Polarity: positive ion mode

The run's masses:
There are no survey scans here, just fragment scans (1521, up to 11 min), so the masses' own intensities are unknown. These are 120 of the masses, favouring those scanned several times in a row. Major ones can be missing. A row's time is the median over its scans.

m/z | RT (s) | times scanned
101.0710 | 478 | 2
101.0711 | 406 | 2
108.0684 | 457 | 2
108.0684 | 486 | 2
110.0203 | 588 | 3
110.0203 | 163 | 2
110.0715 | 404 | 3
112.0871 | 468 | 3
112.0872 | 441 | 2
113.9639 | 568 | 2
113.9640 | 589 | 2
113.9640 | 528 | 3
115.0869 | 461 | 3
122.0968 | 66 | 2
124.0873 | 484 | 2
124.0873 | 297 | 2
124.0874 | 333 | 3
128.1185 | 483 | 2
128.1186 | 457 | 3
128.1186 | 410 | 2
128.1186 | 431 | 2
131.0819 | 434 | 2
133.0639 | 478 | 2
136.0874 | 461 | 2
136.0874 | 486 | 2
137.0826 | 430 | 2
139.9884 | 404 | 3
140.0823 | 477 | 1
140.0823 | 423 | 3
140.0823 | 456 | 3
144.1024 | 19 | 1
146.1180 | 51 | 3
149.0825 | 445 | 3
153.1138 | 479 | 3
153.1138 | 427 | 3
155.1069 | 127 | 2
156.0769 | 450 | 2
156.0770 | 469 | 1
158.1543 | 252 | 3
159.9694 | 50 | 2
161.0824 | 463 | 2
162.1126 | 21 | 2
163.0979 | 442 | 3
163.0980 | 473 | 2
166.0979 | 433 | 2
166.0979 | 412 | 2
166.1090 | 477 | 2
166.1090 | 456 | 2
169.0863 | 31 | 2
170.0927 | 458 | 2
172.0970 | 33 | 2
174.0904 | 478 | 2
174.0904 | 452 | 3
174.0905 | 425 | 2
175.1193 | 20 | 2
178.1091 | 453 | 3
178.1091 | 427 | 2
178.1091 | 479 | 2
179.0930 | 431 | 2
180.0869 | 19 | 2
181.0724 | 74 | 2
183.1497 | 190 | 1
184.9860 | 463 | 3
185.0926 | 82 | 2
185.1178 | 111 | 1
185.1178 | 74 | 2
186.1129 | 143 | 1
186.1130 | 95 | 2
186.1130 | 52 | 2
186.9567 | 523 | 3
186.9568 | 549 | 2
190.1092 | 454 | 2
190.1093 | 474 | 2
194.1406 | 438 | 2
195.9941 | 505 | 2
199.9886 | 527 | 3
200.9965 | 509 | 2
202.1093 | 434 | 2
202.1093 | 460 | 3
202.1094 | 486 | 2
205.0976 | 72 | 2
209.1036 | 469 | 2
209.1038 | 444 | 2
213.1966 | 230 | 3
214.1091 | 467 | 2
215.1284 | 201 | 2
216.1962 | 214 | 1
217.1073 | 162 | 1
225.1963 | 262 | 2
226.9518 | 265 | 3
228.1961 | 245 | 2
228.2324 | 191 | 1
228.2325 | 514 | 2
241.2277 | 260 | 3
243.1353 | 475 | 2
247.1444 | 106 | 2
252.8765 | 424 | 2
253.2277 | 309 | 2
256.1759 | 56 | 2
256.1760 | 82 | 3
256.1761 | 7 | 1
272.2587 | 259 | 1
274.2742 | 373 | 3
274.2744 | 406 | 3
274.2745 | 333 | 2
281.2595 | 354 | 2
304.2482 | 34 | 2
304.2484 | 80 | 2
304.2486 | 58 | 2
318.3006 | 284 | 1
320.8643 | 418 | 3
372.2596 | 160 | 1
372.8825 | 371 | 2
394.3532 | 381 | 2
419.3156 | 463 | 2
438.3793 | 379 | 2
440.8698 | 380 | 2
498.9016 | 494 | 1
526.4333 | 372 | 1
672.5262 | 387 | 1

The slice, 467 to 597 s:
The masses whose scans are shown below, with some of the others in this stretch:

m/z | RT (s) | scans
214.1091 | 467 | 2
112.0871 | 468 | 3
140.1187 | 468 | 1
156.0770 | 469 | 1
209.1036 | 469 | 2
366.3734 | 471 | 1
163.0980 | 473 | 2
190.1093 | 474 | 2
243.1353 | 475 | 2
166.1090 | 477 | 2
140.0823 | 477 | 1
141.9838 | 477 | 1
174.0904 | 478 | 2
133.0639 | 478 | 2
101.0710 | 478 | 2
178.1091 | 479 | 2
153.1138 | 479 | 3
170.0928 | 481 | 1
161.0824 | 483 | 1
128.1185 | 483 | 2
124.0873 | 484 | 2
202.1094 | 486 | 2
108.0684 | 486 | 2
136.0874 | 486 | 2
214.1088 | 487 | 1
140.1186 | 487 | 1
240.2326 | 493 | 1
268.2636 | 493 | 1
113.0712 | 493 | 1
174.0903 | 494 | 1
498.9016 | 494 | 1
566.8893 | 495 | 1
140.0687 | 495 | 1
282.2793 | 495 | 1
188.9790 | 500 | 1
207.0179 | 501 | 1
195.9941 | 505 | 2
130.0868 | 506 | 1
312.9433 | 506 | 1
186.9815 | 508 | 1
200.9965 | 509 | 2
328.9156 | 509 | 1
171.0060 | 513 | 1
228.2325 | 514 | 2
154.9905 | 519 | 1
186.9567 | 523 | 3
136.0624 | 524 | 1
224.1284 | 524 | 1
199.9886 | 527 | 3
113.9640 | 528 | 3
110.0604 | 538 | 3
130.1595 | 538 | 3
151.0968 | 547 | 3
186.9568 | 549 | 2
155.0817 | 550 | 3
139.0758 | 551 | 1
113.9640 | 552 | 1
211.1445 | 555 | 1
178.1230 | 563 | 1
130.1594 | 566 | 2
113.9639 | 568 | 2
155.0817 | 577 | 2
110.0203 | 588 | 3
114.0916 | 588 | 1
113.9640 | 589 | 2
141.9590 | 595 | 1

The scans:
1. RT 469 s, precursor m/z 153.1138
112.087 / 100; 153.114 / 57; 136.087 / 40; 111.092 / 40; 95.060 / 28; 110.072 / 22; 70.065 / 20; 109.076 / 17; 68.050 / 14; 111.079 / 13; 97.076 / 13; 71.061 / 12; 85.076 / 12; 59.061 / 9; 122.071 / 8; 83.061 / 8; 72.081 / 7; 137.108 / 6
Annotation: The ion is C7H13N4+.
Peak formulas, by exact mass: 153.114: precursor; 136.087: C7H10N3+ (loss of NH3); 122.071: C6H8N3+ (loss of CH5N); 112.087: C5H10N3+ (loss of C2H3N); 111.092: C6H11N2+ (loss of CH2N2); 110.072: C5H8N3+ (loss of C2H5N); 109.076: C6H9N2+ (loss of CH4N2); 97.076: C5H9N2+ (loss of C2H4N2); 95.060: C5H7N2+ (loss of C2H6N2); 85.076: C4H9N2+ (loss of C3H4N2); 83.061: C4H7N2+ (loss of C3H6N2); 72.081: C4H10N+ (loss of C3H3N3); 71.061: C3H7N2+ (loss of C4H6N2); 70.065: C4H8N+ (loss of C3H5N3); 68.050: C4H6N+ (loss of C3H7N3); 59.061: C2H7N2+ (loss of C5H6N2)

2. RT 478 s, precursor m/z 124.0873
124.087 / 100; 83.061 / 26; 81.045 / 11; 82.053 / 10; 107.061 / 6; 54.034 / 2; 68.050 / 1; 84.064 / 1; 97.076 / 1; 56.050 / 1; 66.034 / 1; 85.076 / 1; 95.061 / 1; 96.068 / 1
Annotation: The ion is C6H10N3+.
Peak formulas, by exact mass: 124.087: precursor; 107.061: C6H7N2+ (loss of NH3); 83.061: C4H7N2+ (loss of C2H3N); 81.045: C4H5N2+ (loss of C2H5N); 68.050: C4H6N+ (loss of C2H4N2); 54.034: C3H4N+ (loss of C3H6N2)

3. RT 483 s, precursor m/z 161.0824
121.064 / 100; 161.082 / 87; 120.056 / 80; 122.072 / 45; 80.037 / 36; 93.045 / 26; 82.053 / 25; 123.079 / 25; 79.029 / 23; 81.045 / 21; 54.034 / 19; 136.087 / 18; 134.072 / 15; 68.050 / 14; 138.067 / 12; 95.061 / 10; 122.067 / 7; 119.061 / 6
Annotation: The ion is C8H9N4+.
Peak formulas, by exact mass: 161.082: precursor; 134.072: C7H8N3+ (loss of HCN); 122.072: C6H8N3+ (loss of C2HN); 121.064: C6H7N3+•; 120.056: C6H6N3+ (loss of C2H3N); 119.061: C7H7N2+ (loss of CH2N2); 95.061: C5H7N2+ (loss of C3H2N2); 93.045: C5H5N2+ (loss of C3H4N2); 81.045: C4H5N2+ (loss of C4H4N2); 80.037: C4H4N2+•; 79.029: C4H3N2+ (loss of C4H6N2); 68.050: C4H6N+ (loss of C4H3N3); 54.034: C3H4N+ (loss of C5H5N3)

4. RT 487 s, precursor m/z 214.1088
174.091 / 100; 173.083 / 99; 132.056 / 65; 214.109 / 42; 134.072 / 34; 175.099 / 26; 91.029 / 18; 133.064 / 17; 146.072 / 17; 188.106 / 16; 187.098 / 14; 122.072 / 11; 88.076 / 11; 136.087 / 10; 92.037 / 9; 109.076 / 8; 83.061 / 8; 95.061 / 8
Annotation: The ion is C11H12N5+.
Peak formulas, by exact mass: 214.109: precursor; 188.106: C10H12N4+•; 187.098: C10H11N4+ (loss of HCN); 175.099: C9H11N4+ (loss of C2HN); 174.091: C9H10N4+•; 173.083: C9H9N4+ (loss of C2H3N); 146.072: C8H8N3+ (loss of C3H4N2); 136.087: C7H10N3+ (loss of C4H2N2); 134.072: C7H8N3+ (loss of C4H4N2); 133.064: C7H7N3+•; 132.056: C7H6N3+ (loss of C4H6N2); 122.072: C6H8N3+ (loss of C5H4N2); 109.076: C6H9N2+ (loss of C5H3N3); 95.061: C5H7N2+ (loss of C6H5N3); 91.029: C5H3N2+ (loss of C6H9N3); 83.061: C4H7N2+ (loss of C7H5N3)

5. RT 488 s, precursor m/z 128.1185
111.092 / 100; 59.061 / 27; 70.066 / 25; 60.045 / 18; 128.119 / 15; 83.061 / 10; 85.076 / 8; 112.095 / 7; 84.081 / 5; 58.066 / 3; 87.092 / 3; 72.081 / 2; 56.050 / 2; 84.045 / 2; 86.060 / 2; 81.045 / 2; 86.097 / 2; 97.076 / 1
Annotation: The ion is C6H14N3+.
Ranked candidates for C6H13N3 [M+H]+: 2-(2-methyl-4,5-dihydroimidazol-1-yl)ethanamine, CC1=NCCN1CCN: 0.10; other: 0.90
Peak formulas, by exact mass: 128.119: precursor; 111.092: C6H11N2+ (loss of NH3); 85.076: C4H9N2+ (loss of C2H5N); 84.081: C5H10N+ (loss of CH4N2); 83.061: C4H7N2+ (loss of C2H7N); 70.066: C4H8N+ (loss of C2H6N2); 59.061: C2H7N2+ (loss of C4H7N)

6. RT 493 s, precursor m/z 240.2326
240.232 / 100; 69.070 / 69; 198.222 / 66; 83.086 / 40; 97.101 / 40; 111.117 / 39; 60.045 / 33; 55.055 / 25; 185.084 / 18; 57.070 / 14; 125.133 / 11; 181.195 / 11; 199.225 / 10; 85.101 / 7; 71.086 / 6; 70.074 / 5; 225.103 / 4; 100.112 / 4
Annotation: The ion is C15H30NO+.
Peak formulas, by exact mass: 240.232: precursor; 198.222: C13H28N+ (loss of C2H2O); 181.195: C13H25+ (loss of C2H5NO); 125.133: C9H17+ (loss of C6H13NO); 111.117: C8H15+ (loss of C7H15NO); 100.112: C6H14N+ (loss of C9H16O); 97.101: C7H13+ (loss of C8H17NO); 85.101: C6H13+ (loss of C9H17NO); 83.086: C6H11+ (loss of C9H19NO); 71.086: C5H11+ (loss of C10H19NO); 69.070: C5H9+ (loss of C10H21NO); 60.045: C2H6NO+ (loss of C13H24); 57.070: C4H9+ (loss of C11H21NO); 55.055: C4H7+ (loss of C11H23NO)

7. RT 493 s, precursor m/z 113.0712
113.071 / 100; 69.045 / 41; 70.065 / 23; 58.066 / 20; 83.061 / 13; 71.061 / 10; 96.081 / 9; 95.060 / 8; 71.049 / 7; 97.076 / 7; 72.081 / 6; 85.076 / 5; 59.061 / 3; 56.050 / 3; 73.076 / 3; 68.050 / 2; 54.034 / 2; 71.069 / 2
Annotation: The ion is C5H9N2O+.
Peak formulas, by exact mass: 113.071: precursor; 95.060: C5H7N2+ (loss of H2O); 85.076: C4H9N2+ (loss of CO); 83.061: C4H7N2+ (loss of CH2O); 71.061: C3H7N2+ (loss of C2H2O); 70.065: C4H8N+ (loss of HNCO); 69.045: C3H5N2+ (loss of C2H4O); 68.050: C4H6N+ (loss of CH3NO); 59.061: C2H7N2+ (loss of C3H2O); 58.066: C3H8N+ (loss of C2HNO); 56.050: C3H6N+ (loss of C2H3NO); 54.034: C3H4N+ (loss of C2H5NO)

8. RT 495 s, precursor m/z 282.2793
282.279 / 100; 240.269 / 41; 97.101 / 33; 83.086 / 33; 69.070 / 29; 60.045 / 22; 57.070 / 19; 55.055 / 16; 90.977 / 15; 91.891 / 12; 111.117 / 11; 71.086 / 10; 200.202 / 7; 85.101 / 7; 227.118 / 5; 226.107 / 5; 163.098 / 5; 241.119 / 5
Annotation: The ion is C18H36NO+.
Ranked candidates: N-[(E)-hexadec-2-enyl]acetamide, CCCCCCCCCCCCCC=CCNC(C)=O as [M+H]+: 0.44; N-[(2S,3R)-3-hydroxyhexadecan-2-yl]acetamide, CCCCCCCCCCCCCC(O)C(C)NC(C)=O as [M+H-H2O]+: 0.08; other: 0.48
Peak formulas, by exact mass: 282.279: precursor; 240.269: C16H34N+ (loss of C2H2O); 200.202: C12H26NO+ (loss of C6H10); 111.117: C8H15+ (loss of C10H21NO); 97.101: C7H13+ (loss of C11H23NO); 85.101: C6H13+ (loss of C12H23NO); 83.086: C6H11+ (loss of C12H25NO); 71.086: C5H11+; 69.070: C5H9+; 60.045: C2H6NO+; 57.070: C4H9+; 55.055: C4H7+

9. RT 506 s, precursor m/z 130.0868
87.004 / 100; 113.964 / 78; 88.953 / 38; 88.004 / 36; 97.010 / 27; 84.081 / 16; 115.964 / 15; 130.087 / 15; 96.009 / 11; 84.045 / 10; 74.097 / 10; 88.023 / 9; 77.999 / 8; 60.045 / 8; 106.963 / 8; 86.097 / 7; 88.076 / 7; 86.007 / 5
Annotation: C6H12NO2+; most likely C6H11NO2 as [M+H]+. No structure assigned. Some main peaks are unassigned, so the spectrum may be mixed.

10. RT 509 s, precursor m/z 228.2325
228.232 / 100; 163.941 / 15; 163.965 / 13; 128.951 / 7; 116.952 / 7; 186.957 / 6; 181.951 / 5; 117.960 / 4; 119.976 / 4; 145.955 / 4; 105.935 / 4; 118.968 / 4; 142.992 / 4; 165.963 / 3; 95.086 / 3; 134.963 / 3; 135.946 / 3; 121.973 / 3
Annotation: Reads as inorganic or metal-containing ion.

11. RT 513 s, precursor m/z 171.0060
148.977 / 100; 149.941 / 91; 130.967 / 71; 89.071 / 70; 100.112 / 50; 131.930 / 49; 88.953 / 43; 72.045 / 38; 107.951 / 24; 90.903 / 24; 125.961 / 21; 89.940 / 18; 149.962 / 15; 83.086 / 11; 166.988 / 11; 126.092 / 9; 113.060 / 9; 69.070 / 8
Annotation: Reads as inorganic or metal-containing ion.

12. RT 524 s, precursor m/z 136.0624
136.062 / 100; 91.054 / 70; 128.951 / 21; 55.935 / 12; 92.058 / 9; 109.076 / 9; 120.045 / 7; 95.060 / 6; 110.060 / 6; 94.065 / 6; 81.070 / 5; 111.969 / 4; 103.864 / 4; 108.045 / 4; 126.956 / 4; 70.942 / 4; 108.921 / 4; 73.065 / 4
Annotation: Tentative composition C5H6N5+.

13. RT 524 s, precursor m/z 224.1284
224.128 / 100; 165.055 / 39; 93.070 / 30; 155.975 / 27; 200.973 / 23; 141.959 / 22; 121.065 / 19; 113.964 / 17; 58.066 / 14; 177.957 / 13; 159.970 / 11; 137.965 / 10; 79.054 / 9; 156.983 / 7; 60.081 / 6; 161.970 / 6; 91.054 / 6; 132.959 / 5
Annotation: The ion is C12H18NO3+.

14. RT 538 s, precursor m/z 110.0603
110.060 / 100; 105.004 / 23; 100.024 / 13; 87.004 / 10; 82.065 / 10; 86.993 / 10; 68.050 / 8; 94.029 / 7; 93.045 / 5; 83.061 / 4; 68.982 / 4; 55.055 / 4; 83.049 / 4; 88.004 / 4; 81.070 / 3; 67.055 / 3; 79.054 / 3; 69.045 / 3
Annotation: Tentative composition C6H8NO+. The call may need more than this one scan.

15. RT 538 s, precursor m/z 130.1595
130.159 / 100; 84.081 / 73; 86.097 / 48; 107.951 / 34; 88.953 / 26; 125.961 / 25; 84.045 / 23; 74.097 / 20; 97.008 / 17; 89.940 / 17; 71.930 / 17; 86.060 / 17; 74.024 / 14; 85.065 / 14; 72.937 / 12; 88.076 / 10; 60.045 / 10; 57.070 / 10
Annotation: Tentative composition C8H20N+. Some main peaks are unassigned, so the spectrum may be mixed.

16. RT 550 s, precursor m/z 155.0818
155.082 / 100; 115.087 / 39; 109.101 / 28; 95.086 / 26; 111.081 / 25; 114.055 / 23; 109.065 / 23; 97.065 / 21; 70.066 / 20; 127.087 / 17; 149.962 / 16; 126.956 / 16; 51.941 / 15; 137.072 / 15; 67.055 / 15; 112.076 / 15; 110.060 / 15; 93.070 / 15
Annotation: The ion is C7H11N2O2+.

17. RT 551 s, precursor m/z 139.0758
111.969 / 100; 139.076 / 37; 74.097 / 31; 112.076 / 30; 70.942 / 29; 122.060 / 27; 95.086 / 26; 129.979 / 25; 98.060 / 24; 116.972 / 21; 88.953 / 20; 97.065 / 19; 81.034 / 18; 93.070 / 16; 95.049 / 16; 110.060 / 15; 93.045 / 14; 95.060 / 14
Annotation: Losses from the precursor: C2H2O to 97.065, CO2 to 95.086, CH2O2 to 93.070. Low-mass fragments fit 110.060 C6H8NO+, 98.060 C5H8NO+, 97.065 C6H9O+, 95.086 C7H11+, 95.060 C5H7N2+, 95.049 C6H7O+, 93.070 C7H9+, 93.045 C5H5N2+, 81.034 C5H5O+, 74.097 C4H12N+.

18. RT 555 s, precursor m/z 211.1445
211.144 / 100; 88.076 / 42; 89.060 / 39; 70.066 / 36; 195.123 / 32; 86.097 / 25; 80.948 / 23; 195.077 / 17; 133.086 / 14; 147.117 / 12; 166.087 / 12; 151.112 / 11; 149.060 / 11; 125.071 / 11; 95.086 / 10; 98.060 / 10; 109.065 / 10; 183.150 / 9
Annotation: C11H19N2O2+; most likely C11H18N2O2 as [M+H]+. No structure assigned.
Peak formulas, by exact mass: 211.144: precursor; 183.150: C10H19N2O+ (loss of CO); 166.087: C9H12NO2+ (loss of C2H7N); 151.112: C10H15O+ (loss of CH4N2O); 125.071: C6H9N2O+ (loss of C5H10O); 109.065: C7H9O+ (loss of C4H10N2O); 98.060: C5H8NO+ (loss of C6H11NO); 95.086: C7H11+ (loss of C4H8N2O2); 88.076: C4H10NO+ (loss of C7H9NO); 86.097: C5H12N+ (loss of C6H7NO2); 70.066: C4H8N+ (loss of C7H11NO2)

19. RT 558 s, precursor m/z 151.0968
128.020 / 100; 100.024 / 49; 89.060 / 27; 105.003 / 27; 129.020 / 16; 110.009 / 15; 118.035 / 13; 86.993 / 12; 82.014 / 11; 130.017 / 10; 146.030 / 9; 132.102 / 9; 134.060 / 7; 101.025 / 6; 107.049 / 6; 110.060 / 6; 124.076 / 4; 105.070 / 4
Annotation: The ion is C6H15O4+. Some main peaks are unassigned, so the spectrum may be mixed.

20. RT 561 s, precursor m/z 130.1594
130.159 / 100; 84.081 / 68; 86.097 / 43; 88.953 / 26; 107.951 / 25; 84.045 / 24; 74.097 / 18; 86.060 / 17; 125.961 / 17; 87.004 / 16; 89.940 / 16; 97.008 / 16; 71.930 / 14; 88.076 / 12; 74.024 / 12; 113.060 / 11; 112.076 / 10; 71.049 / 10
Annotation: Tentative composition C8H20N+. Some main peaks are unassigned, so the spectrum may be mixed.

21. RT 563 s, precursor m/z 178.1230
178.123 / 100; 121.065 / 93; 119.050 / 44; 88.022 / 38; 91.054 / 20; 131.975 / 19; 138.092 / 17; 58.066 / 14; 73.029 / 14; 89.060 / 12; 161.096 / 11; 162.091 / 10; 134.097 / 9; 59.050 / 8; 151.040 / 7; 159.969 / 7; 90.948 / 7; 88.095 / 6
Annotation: C11H16NO+; most likely C11H15NO as [M+H]+. No structure assigned.
Peak formulas, by exact mass: 178.123: precursor; 162.091: C10H12NO+ (loss of CH4); 161.096: C11H13O+ (loss of NH3); 138.092: C8H12NO+ (loss of C3H4); 134.097: C9H12N+ (loss of C2H4O); 121.065: C8H9O+ (loss of C3H7N); 119.050: C8H7O+ (loss of C3H9N); 91.054: C7H7+ (loss of C4H9NO); 59.050: C3H7O+ (loss of C8H9N); 58.066: C3H8N+ (loss of C8H8O)

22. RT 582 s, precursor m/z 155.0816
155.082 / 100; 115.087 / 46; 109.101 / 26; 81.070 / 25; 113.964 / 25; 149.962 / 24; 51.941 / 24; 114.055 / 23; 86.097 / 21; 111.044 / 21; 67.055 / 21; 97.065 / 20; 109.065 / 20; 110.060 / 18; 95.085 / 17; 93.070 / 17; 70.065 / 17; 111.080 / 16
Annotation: The ion is C7H11N2O2+.

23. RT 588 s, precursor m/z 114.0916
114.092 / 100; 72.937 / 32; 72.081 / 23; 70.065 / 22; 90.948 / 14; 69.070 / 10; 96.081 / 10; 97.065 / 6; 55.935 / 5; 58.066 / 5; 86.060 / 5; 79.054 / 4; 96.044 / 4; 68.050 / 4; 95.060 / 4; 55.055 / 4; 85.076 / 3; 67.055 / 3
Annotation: C6H12NO+; most likely C6H11NO as [M+H]+. No structure assigned.
Ranked candidates for C6H11NO [M+H]+: Caprolactam, OC1=NCCCCC1: 0.13; 3-iminohexan-2-one, CCCC(=N)C(C)=O: 0.05; other: 0.82
Peak formulas, by exact mass: 114.092: precursor; 97.065: C6H9O+ (loss of NH3); 96.081: C6H10N+ (loss of H2O); 86.060: C4H8NO+ (loss of C2H4); 79.054: C6H7+ (loss of H2O + NH3); 72.081: C4H10N+ (loss of C2H2O); 70.065: C4H8N+ (loss of C2H4O); 69.070: C5H9+ (loss of CH3NO); 68.050: C4H6N+ (loss of C2H6O); 67.055: C5H7+ (loss of CH5NO); 58.066: C3H8N+ (loss of C3H4O); 55.055: C4H7+ (loss of C2H5NO)

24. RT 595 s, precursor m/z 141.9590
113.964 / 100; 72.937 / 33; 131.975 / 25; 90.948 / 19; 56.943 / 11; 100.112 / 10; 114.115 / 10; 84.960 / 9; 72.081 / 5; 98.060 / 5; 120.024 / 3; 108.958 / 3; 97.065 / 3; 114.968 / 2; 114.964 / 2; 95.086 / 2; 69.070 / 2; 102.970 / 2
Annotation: Reads as inorganic or metal-containing ion.

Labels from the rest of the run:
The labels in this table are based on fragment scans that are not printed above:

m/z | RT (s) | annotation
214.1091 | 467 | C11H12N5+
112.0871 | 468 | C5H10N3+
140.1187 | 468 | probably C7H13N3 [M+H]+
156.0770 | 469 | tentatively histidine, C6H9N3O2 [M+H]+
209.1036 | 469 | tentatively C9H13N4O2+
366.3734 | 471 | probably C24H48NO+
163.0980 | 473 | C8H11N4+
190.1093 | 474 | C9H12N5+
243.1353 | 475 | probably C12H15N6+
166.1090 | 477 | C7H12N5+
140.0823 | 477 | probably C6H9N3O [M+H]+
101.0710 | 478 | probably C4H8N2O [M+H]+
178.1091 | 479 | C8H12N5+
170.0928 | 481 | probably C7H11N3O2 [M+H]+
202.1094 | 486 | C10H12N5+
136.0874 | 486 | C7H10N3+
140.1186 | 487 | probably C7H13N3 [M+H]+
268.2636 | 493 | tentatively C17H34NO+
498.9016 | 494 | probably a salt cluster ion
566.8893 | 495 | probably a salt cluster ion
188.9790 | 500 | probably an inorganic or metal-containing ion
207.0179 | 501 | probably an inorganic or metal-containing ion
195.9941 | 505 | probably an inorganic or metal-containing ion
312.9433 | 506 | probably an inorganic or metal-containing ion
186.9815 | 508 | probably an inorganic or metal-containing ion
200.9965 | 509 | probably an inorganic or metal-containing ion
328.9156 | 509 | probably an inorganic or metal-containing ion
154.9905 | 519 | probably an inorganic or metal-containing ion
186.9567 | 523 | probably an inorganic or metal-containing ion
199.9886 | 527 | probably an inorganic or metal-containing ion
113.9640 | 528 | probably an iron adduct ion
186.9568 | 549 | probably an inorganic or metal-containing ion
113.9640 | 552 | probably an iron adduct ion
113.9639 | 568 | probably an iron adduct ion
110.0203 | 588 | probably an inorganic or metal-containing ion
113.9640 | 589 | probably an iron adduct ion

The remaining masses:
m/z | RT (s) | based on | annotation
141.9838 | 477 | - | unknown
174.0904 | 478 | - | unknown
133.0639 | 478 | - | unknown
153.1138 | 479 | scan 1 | C7H13N4+
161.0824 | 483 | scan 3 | C8H9N4+
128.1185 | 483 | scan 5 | C6H14N3+
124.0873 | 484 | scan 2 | C6H10N3+
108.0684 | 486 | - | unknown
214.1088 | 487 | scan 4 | C11H12N5+
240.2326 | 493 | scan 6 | C15H30NO+
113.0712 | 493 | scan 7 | C5H9N2O+
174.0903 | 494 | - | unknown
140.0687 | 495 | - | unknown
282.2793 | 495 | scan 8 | C18H36NO+
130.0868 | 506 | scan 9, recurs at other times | probably C6H11NO2 [M+H]+ (the spectrum may be mixed) (perhaps background, or a peak's tail)
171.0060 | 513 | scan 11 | probably an inorganic or metal-containing ion
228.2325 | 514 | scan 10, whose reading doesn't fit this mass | unknown
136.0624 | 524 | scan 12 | tentatively C5H6N5+
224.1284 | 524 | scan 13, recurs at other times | probably C12H18NO3+ (perhaps background, or a peak's tail)
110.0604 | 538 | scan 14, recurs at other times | tentatively C6H8NO+ (perhaps background, or a peak's tail)
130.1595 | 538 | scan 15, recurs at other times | tentatively C8H20N+ (the spectrum may be mixed) (perhaps background, or a peak's tail)
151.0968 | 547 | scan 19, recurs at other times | probably C6H15O4+ (the spectrum may be mixed) (perhaps background, or a peak's tail)
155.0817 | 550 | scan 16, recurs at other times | probably C7H11N2O2+ (perhaps background, or a peak's tail)
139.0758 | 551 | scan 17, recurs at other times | unknown (perhaps background, or a peak's tail)
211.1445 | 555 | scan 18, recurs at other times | probably C11H18N2O2 [M+H]+ (perhaps background, or a peak's tail)
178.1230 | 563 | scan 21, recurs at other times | probably C11H15NO [M+H]+ (perhaps background, or a peak's tail)
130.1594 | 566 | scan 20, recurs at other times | tentatively C8H20N+ (the spectrum may be mixed) (perhaps background, or a peak's tail)
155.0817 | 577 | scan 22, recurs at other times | probably C7H11N2O2+ (perhaps background, or a peak's tail)
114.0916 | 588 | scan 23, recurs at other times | probably C6H11NO [M+H]+ (perhaps background, or a peak's tail)
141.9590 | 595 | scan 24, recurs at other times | probably an inorganic or metal-containing ion (perhaps background, or a peak's tail)